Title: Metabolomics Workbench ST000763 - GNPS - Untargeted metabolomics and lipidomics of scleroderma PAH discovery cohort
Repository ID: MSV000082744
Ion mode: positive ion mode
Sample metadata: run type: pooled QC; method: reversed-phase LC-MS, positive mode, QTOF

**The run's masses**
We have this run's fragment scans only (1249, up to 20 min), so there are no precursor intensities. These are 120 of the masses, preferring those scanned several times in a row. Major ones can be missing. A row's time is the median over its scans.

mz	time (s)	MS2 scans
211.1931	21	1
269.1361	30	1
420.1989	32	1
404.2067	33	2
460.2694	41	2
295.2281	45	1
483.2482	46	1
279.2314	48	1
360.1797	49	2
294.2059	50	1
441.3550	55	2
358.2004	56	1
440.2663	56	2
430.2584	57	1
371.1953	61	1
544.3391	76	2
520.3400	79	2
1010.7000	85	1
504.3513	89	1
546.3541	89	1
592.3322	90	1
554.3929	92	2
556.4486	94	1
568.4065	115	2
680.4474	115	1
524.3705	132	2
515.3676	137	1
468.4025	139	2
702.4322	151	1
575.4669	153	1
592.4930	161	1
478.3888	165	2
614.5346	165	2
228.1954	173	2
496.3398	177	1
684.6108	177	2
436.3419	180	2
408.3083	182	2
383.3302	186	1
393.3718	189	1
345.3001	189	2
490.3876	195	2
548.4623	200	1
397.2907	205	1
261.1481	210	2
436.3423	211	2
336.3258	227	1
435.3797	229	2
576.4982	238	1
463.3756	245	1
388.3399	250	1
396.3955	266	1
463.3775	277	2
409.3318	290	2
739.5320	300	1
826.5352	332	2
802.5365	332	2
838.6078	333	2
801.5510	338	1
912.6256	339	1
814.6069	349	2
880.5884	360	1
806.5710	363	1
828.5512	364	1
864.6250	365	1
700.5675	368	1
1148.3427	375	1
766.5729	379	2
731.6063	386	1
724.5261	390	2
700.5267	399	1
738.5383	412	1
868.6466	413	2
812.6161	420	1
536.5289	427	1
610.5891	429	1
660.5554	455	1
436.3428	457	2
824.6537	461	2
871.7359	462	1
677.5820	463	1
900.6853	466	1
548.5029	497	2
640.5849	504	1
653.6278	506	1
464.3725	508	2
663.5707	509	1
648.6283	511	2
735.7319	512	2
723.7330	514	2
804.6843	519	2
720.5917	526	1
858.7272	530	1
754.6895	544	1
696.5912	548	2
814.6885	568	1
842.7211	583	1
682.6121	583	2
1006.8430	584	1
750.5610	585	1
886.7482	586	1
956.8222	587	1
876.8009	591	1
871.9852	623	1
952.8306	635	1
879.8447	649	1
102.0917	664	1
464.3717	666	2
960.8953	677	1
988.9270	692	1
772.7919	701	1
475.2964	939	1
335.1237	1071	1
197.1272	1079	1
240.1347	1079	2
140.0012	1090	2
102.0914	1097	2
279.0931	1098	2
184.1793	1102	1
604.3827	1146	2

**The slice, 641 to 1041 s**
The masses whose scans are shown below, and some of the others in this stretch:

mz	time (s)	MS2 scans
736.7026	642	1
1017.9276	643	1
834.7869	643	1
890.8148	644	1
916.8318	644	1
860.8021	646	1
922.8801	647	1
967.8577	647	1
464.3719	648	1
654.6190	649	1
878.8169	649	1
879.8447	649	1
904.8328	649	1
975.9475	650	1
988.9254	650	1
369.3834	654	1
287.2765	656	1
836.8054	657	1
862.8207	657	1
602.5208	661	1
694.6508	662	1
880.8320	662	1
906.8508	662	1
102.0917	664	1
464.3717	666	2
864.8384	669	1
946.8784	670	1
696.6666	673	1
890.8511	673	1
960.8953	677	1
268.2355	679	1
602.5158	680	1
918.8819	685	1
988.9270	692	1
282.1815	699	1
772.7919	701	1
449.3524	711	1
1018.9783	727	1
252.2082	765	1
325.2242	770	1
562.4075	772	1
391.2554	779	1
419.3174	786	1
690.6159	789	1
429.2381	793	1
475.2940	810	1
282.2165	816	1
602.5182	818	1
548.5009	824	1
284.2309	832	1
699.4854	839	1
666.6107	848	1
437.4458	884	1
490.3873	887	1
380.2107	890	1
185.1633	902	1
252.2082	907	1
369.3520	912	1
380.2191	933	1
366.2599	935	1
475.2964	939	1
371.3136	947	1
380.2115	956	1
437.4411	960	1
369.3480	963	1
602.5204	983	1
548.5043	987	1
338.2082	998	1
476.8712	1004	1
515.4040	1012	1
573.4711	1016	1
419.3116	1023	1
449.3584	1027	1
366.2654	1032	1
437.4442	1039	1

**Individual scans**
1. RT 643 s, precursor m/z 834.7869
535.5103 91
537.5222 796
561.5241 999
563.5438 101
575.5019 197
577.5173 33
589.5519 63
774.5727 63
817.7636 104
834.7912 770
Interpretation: Ion C53H104NO5+, likely [M+NH4]+ of C53H100O5; structure open. Class: Glycerolipids.
Peak assignments:
535.5103 C35H67O3+
537.5222 C35H69O3+
561.5241 C37H69O3+
563.5438 C37H71O3+
817.7636 C53H101O5+ (NH3 lost)
834.7912 precursor

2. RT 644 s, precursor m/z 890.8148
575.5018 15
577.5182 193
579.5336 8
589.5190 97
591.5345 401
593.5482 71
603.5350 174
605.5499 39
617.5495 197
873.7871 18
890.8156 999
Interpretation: Level 3: TG 53:2 | C56H104O6 | [M+NH4]+.
Peak assignments:
577.5182 C37H69O4+
589.5190 C38H69O4+
591.5345 C38H71O4+
593.5482 C38H73O4+
603.5350 C39H71O4+
605.5499 C39H73O4+
617.5495 C40H73O4+
873.7871 C56H105O6+ (NH3 lost)
890.8156 precursor

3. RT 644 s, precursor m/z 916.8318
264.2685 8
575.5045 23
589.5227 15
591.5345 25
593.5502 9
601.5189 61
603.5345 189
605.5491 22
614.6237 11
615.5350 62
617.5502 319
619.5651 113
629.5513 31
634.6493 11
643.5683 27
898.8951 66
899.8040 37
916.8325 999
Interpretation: triacylglycerol; TG 55:3; C58H106O6; [M+NH4]+. Sum composition; the individual chains are not resolved.
Peak assignments:
575.5045 C37H67O4+
589.5227 C38H69O4+
591.5345 C38H71O4+
601.5189 C39H69O4+
603.5345 C39H71O4+
605.5491 C39H73O4+
615.5350 C40H71O4+
617.5502 C40H73O4+
619.5651 C40H75O4+
629.5513 C41H73O4+
643.5683 C42H75O4+
899.8040 C58H107O6+ (NH3 lost)
916.8325 precursor

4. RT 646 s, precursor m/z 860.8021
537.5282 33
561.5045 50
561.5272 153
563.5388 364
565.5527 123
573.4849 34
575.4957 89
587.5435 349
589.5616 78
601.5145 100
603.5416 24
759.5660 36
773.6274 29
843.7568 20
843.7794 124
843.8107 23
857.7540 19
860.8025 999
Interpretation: Mass differences fit NH3 to 843.7794. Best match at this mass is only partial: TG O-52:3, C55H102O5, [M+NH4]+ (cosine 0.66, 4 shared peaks).

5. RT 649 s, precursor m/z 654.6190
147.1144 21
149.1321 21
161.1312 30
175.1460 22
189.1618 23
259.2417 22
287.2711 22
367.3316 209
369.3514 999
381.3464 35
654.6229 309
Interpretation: Fragments are those of a cholesteryl ester. Mass fits CE 17:1, C44H76O2, as [M+NH4]+.
Peak assignments:
369.3514 C27H45+
654.6229 precursor

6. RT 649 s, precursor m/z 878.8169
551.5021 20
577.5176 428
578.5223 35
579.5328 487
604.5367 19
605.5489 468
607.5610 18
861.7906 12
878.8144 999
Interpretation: triacylglycerol; TG 52:1; C55H104O6; [M+NH4]+.
Peak assignments:
551.5021 C35H67O4+
577.5176 C37H69O4+
579.5328 C37H71O4+
605.5489 C39H73O4+
878.8144 precursor

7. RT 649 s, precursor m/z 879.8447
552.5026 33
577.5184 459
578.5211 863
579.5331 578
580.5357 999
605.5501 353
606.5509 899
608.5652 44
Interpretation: Ion formula probably C55H111N2O5+. This ion alone may not settle the call.

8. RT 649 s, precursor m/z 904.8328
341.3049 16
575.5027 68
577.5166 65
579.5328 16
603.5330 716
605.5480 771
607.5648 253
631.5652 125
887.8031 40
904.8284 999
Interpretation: triacylglycerol; TG 54:2; C57H106O6; [M+NH4]+.
Peak assignments:
575.5027 C37H67O4+
577.5166 C37H69O4+
603.5330 C39H71O4+
605.5480 C39H73O4+
607.5648 C39H75O4+
631.5652 C41H75O4+
887.8031 C57H107O6+ (NH3 lost)
904.8284 precursor

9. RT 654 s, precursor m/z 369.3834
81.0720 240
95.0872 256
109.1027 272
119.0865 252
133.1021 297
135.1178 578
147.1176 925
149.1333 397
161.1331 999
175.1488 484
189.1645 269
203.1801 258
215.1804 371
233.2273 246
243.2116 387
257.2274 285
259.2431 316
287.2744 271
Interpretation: Fragments with one fitting formula: 161.1331 C12H17+, 149.1333 C11H17+, 147.1176 C11H15+, 135.1178 C10H15+, 133.1021 C10H13+, 119.0865 C9H11+. Ranked ion formulas (unconfirmed): C23H49N2O+, score 0.40.

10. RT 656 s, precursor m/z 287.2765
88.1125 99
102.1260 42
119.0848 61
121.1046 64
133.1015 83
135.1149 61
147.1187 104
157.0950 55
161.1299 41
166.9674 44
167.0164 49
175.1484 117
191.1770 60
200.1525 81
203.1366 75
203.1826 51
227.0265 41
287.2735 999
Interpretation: Unknown.

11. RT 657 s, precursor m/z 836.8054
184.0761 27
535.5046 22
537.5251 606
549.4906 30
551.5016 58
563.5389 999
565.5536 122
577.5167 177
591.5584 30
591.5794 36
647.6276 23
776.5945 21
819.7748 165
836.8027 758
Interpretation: Ion formula probably C53H106NO5+.
Peak assignments:
537.5251 C35H69O3+
551.5016 C35H67O4+
563.5389 C37H71O3+
565.5536 C37H73O3+
836.8027 precursor

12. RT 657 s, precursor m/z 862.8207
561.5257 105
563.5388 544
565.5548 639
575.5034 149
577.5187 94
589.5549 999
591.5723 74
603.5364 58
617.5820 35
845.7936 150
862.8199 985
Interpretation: Tentative: TG O-52:2 (C55H104O5, [M+NH4]+). (ether triacylglycerol).
Peak assignments:
561.5257 C37H69O3+
563.5388 C37H71O3+
565.5548 C37H73O3+
589.5549 C39H73O3+
862.8199 precursor

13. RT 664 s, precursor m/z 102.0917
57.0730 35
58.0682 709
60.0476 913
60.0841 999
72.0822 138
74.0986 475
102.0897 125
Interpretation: Ion formula probably C5H12NO+.

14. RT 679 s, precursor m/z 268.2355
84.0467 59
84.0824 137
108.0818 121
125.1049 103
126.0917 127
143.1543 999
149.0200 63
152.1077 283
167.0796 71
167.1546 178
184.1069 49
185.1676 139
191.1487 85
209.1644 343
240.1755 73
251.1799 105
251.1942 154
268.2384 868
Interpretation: Fragments with one fitting formula: 143.1543 C8H19N2+.

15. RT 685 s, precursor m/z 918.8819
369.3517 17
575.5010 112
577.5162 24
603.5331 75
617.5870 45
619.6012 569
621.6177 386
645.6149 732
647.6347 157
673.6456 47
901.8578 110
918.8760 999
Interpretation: Mass differences fit NH3 to 901.8578. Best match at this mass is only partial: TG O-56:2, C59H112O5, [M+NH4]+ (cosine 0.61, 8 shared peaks).

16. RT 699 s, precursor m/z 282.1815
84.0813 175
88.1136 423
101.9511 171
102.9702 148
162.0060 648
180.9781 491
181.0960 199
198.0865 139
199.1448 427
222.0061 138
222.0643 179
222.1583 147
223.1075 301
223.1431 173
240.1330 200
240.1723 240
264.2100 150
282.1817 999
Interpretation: Mass differences fit C2H2O to 240.1723, C3H9N to 223.1075. Fragments with one fitting formula: 84.0813 C5H10N+. Often a marker: 84.0813 (lysine or pipecolate immonium); isomers are possible.

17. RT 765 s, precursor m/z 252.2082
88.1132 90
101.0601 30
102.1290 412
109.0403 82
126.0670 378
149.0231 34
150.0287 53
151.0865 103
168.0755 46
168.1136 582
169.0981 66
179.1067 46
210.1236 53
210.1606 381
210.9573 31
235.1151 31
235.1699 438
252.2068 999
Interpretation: Fragments with one fitting formula: 88.1132 C5H14N+.

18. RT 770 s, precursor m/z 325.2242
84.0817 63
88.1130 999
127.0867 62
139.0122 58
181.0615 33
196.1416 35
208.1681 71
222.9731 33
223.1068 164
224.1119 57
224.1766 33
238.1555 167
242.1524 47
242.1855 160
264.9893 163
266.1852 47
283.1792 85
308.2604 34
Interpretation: Fragments with one fitting formula: 88.1130 C5H14N+, 84.0817 C5H10N+.

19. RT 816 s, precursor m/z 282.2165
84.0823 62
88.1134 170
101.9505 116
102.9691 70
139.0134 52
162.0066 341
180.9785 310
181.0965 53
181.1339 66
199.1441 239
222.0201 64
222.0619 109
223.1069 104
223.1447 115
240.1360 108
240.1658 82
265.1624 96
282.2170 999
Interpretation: Mass differences fit C3H9N to 223.1447.

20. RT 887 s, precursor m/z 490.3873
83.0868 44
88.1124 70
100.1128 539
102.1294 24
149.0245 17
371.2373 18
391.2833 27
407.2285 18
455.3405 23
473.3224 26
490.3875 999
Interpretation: Ion C30H52NO4+, likely [M+H]+ of C30H51NO4; structure open.
Peak assignments:
88.1124 C5H14N+
100.1128 C6H14N+
391.2833 C24H39O4+ (C6H13N lost)
490.3875 precursor

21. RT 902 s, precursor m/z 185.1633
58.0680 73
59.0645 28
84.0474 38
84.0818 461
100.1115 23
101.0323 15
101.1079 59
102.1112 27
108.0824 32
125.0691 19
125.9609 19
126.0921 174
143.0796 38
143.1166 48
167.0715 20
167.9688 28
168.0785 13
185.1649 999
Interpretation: Ion formula probably C10H21N2O+.
Peak assignments:
84.0818 C5H10N+
100.1115 C6H14N+ (C4H7NO lost)
101.1079 C5H13N2+ (C5H8O lost)
126.0921 C7H12NO+ (C3H9N lost)
185.1649 precursor

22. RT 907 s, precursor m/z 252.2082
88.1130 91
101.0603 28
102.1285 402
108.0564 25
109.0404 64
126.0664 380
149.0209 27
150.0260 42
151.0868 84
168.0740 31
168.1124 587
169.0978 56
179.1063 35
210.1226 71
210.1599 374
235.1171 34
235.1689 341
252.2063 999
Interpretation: Fragments with one fitting formula: 102.1285 C6H16N+, 88.1130 C5H14N+.

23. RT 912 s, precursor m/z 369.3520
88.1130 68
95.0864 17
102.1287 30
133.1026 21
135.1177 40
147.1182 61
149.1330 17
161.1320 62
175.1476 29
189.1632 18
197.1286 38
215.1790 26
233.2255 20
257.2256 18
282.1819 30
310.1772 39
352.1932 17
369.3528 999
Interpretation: Ion formula probably C27H45+.

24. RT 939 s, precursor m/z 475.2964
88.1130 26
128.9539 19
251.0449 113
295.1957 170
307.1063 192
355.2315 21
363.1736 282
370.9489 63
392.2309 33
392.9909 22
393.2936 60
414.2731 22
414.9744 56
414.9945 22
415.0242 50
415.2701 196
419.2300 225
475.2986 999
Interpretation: Ion formula probably C28H44O4P+. The call may need more than this one scan.

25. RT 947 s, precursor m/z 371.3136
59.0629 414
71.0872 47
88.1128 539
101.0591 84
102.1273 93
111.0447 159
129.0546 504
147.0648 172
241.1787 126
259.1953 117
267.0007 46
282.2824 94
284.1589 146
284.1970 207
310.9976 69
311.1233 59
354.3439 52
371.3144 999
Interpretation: Ion formula probably C22H43O4+. This scan alone may not settle the call.

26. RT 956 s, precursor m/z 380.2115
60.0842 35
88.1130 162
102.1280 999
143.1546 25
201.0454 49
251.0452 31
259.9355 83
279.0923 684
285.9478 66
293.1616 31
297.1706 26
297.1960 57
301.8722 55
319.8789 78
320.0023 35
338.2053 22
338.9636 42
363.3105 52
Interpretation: Fragments with one fitting formula: 102.1280 C6H16N+, 88.1130 C5H14N+. Ranked ion formulas (unconfirmed): C26H26N3+, score 0.50.

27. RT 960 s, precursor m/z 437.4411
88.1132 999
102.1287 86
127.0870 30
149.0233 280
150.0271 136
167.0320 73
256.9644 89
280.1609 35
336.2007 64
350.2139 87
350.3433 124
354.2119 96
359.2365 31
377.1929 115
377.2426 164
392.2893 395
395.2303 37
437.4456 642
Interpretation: Fragments with one fitting formula: 102.1287 C6H16N+, 88.1132 C5H14N+.

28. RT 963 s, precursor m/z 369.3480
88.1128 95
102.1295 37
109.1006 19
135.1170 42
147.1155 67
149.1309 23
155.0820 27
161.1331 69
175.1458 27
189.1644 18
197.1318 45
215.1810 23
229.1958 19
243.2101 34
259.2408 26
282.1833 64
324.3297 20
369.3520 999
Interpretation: Fragments with one fitting formula: 161.1331 C12H17+, 135.1170 C10H15+, 109.1006 C8H13+, 88.1128 C5H14N+.

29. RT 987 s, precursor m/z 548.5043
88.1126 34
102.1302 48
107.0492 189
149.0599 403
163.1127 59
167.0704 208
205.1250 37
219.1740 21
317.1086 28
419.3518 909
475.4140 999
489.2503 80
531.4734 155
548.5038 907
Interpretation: Likely Irganox 1076, CCCCCCCCCCCCCCCCCCOC(=O)CCc1cc(C(C)(C)C)c(O)c(C(C)(C)C)c1 or a close isomer (C35H62O3, [M+NH4]+). Class: Fatty Acyls.
Peak assignments:
107.0492 C7H7O+
149.0599 C9H9O2+
163.1127 C11H15O+
167.0704 C9H11O3+
419.3518 C27H47O3+
475.4140 C31H55O3+ (C4H11N lost)
548.5038 precursor
Structure candidates for C35H62O3 [M+NH4]+, most likely first:
Irganox 1076, CCCCCCCCCCCCCCCCCCOC(=O)CCc1cc(C(C)(C)C)c(O)c(C(C)(C)C)c1: 0.43
octadecyl 3-(2,3-ditert-butyl-4-hydroxyphenyl)propanoate, CCCCCCCCCCCCCCCCCCOC(=O)CCc1ccc(O)c(C(C)(C)C)c1C(C)(C)C: 0.03
not listed: 0.54

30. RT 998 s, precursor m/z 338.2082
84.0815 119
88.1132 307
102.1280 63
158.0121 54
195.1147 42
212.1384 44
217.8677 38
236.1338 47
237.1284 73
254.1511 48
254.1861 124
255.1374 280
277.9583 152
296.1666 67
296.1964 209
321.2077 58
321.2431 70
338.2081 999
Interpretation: Fragments with one fitting formula: 102.1280 C6H16N+, 88.1132 C5H14N+, 84.0815 C5H10N+. Often a marker: 84.0815 (lysine or pipecolate immonium); isomers are possible.

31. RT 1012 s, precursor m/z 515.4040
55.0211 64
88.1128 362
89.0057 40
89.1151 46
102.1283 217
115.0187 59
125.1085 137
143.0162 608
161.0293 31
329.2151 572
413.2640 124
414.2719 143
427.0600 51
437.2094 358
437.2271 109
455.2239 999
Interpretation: Fragments with one fitting formula: 125.1085 C7H13N2+, 102.1283 C6H16N+, 88.1128 C5H14N+.

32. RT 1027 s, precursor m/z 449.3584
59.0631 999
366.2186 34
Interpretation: Ion formula probably C26H50NaO4+. This ion alone may not settle the call.

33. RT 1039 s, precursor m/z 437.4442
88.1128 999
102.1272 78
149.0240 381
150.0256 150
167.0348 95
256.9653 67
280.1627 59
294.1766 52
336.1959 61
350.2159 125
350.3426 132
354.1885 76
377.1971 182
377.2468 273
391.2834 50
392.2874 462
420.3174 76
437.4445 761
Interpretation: Fragments with one fitting formula: 102.1272 C6H16N+, 88.1128 C5H14N+.

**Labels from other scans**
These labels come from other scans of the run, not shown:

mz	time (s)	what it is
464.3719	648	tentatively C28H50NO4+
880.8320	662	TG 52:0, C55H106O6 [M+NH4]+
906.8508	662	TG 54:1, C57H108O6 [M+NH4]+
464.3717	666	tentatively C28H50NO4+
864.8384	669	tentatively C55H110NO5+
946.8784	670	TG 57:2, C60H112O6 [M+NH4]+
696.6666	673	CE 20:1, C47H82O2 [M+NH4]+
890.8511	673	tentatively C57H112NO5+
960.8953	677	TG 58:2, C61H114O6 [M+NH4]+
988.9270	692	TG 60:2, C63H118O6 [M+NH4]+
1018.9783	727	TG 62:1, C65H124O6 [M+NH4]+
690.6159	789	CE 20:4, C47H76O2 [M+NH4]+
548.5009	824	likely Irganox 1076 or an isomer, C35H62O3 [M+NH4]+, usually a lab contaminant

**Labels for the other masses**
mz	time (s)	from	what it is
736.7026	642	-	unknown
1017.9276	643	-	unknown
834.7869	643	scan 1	probably C53H100O5 [M+NH4]+
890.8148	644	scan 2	TG 53:2, C56H104O6 [M+NH4]+
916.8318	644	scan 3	TG 55:3, C58H106O6 [M+NH4]+
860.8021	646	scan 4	unknown
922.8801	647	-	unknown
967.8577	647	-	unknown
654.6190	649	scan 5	CE 17:1, C44H76O2 [M+NH4]+
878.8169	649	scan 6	TG 52:1, C55H104O6 [M+NH4]+
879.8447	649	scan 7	tentatively C55H111N2O5+
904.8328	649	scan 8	TG 54:2, C57H106O6 [M+NH4]+
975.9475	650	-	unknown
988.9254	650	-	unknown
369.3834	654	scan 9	unknown
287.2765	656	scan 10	unknown
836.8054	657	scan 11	tentatively C53H106NO5+
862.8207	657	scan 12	tentatively TG O-52:2 or an isomer, C55H104O5 [M+NH4]+
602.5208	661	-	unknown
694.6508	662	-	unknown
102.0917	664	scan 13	tentatively C5H12NO+
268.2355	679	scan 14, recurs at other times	unknown (perhaps background, or a peak's tail)
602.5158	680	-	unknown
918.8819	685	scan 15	unknown
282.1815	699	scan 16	unknown
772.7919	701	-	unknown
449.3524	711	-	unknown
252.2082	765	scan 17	unknown
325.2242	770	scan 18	unknown
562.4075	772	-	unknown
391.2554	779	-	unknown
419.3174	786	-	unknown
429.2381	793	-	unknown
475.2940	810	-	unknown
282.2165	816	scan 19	unknown
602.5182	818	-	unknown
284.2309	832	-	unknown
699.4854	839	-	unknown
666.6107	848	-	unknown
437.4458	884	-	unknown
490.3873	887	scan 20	probably C30H51NO4 [M+H]+
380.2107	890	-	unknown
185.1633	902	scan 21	tentatively C10H21N2O+
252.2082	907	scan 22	unknown
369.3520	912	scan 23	tentatively C27H45+
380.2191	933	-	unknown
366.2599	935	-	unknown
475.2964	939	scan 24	tentatively C28H44O4P+
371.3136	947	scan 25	tentatively C22H43O4+
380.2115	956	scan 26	unknown
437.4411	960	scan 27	unknown
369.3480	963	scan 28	unknown
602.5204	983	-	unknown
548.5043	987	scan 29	likely Irganox 1076 or an isomer, C35H62O3 [M+NH4]+, usually a lab contaminant
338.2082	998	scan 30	unknown
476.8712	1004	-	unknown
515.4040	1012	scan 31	unknown
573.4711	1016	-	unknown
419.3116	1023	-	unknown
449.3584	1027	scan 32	tentatively C26H50NaO4+
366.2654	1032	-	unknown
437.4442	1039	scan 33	unknown